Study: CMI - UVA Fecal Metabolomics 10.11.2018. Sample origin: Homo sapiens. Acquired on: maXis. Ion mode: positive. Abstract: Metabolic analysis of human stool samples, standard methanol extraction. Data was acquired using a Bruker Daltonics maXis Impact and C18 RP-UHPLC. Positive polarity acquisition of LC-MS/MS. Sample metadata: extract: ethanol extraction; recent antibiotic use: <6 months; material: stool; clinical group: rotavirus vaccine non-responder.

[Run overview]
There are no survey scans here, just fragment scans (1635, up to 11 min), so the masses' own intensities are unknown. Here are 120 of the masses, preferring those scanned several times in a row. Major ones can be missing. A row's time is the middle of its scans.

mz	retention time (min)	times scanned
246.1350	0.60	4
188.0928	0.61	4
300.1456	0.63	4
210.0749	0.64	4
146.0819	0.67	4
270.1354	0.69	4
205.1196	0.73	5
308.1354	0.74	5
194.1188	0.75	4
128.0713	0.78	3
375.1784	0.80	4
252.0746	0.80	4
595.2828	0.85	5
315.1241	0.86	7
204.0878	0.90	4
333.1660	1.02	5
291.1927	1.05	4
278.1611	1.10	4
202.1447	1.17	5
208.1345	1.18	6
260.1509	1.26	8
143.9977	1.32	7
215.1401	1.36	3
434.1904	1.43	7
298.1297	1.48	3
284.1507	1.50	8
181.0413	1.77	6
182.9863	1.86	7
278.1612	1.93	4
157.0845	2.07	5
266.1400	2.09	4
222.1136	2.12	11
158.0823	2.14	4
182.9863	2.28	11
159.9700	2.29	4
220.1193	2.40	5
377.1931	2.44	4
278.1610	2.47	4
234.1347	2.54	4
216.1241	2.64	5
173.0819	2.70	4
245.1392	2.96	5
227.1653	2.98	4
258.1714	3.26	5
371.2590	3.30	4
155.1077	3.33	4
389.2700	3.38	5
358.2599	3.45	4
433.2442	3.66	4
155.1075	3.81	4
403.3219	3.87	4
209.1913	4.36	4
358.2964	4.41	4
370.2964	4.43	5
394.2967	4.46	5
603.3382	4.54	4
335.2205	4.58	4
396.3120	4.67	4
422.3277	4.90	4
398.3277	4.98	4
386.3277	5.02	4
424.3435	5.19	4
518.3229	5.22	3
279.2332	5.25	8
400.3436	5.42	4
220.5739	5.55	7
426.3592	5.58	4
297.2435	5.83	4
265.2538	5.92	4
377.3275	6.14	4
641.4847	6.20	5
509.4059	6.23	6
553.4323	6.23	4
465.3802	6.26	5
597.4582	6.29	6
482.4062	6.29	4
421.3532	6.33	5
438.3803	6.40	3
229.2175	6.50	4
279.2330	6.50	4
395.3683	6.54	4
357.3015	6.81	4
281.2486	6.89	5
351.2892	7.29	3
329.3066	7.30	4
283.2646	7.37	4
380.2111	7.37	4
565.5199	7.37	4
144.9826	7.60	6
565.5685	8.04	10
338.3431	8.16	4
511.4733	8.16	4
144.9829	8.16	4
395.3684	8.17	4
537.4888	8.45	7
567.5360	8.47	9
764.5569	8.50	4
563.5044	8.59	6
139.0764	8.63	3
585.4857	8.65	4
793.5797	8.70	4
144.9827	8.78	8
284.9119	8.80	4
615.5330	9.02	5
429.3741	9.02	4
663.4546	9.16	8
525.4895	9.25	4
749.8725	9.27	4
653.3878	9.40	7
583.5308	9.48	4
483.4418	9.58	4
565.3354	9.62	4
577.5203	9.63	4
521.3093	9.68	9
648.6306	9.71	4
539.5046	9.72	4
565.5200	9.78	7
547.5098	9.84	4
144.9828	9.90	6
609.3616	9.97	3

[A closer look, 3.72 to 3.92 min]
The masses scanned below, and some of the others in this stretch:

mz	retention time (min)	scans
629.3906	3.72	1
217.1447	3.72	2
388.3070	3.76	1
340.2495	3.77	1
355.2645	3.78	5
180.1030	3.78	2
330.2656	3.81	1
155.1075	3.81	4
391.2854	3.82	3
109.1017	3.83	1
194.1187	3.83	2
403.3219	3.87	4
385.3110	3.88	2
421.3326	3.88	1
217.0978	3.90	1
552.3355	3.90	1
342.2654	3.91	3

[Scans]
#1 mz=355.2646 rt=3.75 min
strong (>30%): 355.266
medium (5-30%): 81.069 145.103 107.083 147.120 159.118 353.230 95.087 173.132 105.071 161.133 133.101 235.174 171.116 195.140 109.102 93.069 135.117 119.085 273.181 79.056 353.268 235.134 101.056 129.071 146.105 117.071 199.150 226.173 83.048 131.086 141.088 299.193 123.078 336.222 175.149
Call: Assigned ions: 173.132 C13H17+, 161.133 C12H17+, 159.118 C12H15+, 133.101 C10H13+, 95.087 C7H11+, 81.069 C6H9+. Composition C24H35O2+; not identified further.

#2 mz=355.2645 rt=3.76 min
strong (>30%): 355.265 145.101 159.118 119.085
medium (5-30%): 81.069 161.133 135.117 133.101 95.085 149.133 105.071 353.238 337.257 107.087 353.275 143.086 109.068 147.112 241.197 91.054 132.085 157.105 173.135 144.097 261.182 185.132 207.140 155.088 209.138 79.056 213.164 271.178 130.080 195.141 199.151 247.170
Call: Composition C24H35O2+; not identified further. (p = 0.99) Class: Steroids and steroid derivatives.

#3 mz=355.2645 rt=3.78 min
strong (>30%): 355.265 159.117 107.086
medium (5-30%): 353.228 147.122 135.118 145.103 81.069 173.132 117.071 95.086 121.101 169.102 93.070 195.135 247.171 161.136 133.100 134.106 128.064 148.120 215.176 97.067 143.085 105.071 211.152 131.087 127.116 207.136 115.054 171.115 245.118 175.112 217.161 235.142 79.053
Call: Assigned product ions: 173.132 C13H17+, 159.117 C12H15+, 145.103 C11H13+, 135.118 C10H15+, 117.071 C9H9+, 107.086 C8H11+. Composition C24H35O2+; not identified further. (p = 0.98)

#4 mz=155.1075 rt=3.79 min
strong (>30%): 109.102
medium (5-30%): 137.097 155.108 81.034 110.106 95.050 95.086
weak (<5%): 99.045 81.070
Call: Ion C9H15O2+, likely [M+H]+ of C9H14O2; structure open. (p = 0.98).
Ranked candidates for C9H14O2 [M+H]+:
2-nonen-4-olide, CCCCCC1C=CC(=O)O1 (43%)
2-butan-2-yl-2,3-dihydropyran-6-one, CCC(C)C1CC=CC(=O)O1 (5%)
2-butyl-3-methyl-2H-furan-5-one, CCCCC1OC(=O)C=C1C (3%)
something else (49%)

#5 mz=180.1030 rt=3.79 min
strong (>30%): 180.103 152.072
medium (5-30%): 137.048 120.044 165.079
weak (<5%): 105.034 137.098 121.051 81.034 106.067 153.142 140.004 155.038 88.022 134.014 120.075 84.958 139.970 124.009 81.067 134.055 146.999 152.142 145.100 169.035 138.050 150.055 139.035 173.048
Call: Ion C10H14NO2+, likely [M+H]+ of C10H13NO2; structure open. (p = 0.93). Class: Benzene and substituted derivatives. This scan alone may not settle the call.
Ranked candidates for C10H13NO2 [M+H]+:
ethyl 4-(methylamino)benzoate, CCOC(=O)c1ccc(NC)cc1 (48%)
something else (52%)

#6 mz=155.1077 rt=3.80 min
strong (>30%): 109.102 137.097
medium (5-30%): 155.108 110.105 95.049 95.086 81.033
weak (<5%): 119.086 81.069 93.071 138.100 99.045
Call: Assigned ions: 137.097 C9H13O+, 109.102 C8H13+, 95.086 C7H11+, 95.049 C6H7O+. Composition C9H15O2+; not identified further. (p = 1.00)

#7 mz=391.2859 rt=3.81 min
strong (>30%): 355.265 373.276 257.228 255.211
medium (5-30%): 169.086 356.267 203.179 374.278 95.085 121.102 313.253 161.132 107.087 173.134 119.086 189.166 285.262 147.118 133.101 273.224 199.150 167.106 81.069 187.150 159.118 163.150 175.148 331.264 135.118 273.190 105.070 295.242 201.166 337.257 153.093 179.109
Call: Composition C24H39O4+; not identified further. (p = 1.00) Class: Steroids and steroid derivatives.

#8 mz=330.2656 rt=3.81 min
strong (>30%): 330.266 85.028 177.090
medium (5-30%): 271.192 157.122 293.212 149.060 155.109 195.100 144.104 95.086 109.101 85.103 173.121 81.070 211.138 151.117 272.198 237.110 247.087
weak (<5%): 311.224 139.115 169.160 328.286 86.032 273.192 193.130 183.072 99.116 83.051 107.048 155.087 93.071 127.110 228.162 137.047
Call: Fragments: 271.192 C15H27O4+, 85.028 C4H5O2+. [M+H]+ of CAR 11:0, C18H35NO4 (rule-based lipid annotation).

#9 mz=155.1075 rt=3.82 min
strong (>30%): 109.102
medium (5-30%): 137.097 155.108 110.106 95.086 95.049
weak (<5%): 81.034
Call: Peaks explained: 137.097 C9H13O+, 109.102 C8H13+, 95.086 C7H11+, 95.049 C6H7O+. Composition C9H15O2+; not identified further. (p = 1.00)

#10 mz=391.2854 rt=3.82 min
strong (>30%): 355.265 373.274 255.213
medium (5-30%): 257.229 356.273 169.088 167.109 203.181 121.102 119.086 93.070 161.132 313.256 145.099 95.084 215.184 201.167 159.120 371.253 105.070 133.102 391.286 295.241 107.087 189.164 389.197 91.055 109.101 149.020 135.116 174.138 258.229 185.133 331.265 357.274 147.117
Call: Fragment formulas: 373.274 C24H37O3+, 355.265 C24H35O2+. Composition C24H39O4+; not identified further. (p = 1.00) Class: Steroids and steroid derivatives.

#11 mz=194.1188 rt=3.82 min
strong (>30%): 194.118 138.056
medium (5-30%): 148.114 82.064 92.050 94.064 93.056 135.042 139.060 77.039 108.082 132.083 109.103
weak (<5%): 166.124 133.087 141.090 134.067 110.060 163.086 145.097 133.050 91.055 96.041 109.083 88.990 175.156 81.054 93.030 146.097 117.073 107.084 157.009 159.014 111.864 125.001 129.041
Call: Fragment formulas: 138.056 C7H8NO2+, 92.050 C6H6N+. Ion C11H16NO2+, likely [M+H]+ of C11H15NO2; structure open. (p = 0.93).
Ranked candidates for C11H15NO2 [M+H]+:
4-(Butylamino)benzoic acid, CCCCNc1ccc(C(=O)O)cc1 (4%)
Butyl 4-aminobenzoate, CCCCOC(=O)c1ccc(N)cc1 (4%)
Isobutamben, CC(C)COC(=O)c1ccc(N)cc1 (3%)
something else (89%)

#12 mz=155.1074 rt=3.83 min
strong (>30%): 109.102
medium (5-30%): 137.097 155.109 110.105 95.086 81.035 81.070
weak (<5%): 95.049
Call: Composition C9H15O2+; not identified further. (p = 1.00)

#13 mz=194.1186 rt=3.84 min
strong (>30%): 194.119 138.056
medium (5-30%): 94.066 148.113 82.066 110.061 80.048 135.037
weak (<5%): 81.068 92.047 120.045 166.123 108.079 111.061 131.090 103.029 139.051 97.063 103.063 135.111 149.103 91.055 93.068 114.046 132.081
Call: Ion C11H16NO2+, likely [M+H]+ of C11H15NO2; structure open. (p = 0.98).
Ranked candidates for C11H15NO2 [M+H]+:
Butyl 4-aminobenzoate, CCCCOC(=O)c1ccc(N)cc1 (21%)
4-(Butylamino)benzoic acid, CCCCNc1ccc(C(=O)O)cc1 (4%)
something else (75%)

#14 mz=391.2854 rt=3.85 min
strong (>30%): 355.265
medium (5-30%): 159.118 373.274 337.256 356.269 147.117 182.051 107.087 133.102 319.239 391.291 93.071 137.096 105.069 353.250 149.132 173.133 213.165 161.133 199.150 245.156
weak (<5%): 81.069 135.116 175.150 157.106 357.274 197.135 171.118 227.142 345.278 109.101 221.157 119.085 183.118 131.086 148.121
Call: Fragment formulas: 373.274 C24H37O3+, 355.265 C24H35O2+, 159.118 C12H15+. Composition C24H39O4+; not identified further. (p = 1.00) Class: Steroids and steroid derivatives.

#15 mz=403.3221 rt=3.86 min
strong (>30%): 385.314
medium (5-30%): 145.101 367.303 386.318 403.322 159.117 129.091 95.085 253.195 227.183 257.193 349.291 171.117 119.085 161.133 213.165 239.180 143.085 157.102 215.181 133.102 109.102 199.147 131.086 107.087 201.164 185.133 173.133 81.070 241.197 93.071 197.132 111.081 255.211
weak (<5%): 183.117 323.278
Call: Assigned product ions: 385.314 C26H41O2+, 159.117 C12H15+, 145.101 C11H13+, 129.091 C7H13O2+. Tentatively CC(CCC(O)CCO)C1CCC2C3C(O)CC4CC(O)CCC4(C)C3CC(O)C12C or a related isomer (C26H46O5, [M+H-2H2O]+). (p = 0.64)

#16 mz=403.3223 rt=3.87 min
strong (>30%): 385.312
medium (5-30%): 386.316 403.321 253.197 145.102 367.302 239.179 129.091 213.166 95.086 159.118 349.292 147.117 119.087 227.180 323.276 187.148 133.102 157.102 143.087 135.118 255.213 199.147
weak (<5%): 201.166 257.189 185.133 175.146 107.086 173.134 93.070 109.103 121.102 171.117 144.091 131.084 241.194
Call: Assigned ions: 385.312 C26H41O2+, 367.302 C26H39O+, 145.102 C11H13+. Composition C26H43O3+; not identified further. (p = 1.00) Class: Steroids and steroid derivatives.

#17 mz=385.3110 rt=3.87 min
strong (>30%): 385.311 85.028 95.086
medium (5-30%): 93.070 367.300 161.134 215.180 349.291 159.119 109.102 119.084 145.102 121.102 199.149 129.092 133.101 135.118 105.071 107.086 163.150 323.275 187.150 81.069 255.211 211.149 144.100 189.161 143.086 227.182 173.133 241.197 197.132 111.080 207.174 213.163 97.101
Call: Assigned product ions: 95.086 C7H11+, 85.028 C4H5O2+. Composition C26H41O2+; not identified further. (p = 1.00)

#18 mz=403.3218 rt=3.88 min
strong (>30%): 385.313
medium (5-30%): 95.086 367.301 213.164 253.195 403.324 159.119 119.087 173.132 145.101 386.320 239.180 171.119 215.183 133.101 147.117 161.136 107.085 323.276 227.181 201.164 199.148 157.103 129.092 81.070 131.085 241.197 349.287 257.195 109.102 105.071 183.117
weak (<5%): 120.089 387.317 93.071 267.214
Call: Fragment formulas: 385.313 C26H41O2+, 367.301 C26H39O+, 95.086 C7H11+. Composition C26H43O3+; not identified further. (p = 1.00) Class: Steroids and steroid derivatives.

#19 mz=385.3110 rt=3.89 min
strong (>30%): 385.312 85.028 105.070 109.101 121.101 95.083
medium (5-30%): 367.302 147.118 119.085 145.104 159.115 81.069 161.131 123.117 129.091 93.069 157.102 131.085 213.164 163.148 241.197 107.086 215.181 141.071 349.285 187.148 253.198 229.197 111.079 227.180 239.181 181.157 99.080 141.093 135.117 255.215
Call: Fragment formulas: 105.070 C8H9+, 85.028 C4H5O2+. Tentative composition C26H41O2+. (p = 0.58)

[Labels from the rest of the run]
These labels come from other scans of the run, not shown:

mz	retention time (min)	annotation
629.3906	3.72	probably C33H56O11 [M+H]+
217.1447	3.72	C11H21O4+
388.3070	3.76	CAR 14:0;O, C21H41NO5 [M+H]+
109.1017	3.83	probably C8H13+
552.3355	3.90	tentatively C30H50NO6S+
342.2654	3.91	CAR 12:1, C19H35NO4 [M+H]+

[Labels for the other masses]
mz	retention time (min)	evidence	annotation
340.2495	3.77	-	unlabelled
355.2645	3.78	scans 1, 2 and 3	probably C24H35O2+
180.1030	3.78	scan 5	probably C10H13NO2 [M+H]+
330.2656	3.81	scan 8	CAR 11:0, C18H35NO4 [M+H]+
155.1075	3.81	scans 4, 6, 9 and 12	probably C9H14O2 [M+H]+
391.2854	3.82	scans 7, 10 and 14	C24H39O4+
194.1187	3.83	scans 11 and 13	probably C11H15NO2 [M+H]+
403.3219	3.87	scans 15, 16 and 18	tentatively CC(CCC(O)CCO)C1CCC2C3C(O)CC4CC(O)CCC4(C)C3CC(O)C12C or an isomer, C26H46O5 [M+H-2H2O]+
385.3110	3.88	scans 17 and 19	C26H41O2+
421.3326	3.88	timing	probably [M+H-H2O]+ of the molecule that gives 403.3219 (C26H46O5)
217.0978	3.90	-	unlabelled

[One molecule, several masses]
- At 3.87 min, 2 masses probably come from one molecule, tentatively CC(CCC(O)CCO)C1CCC2C3C(O)CC4CC(O)CCC4(C)C3CC(O)C12C or an isomer (C26H46O5): 403.3219 [M+H-2H2O]+ and 421.3326 [M+H-H2O]+.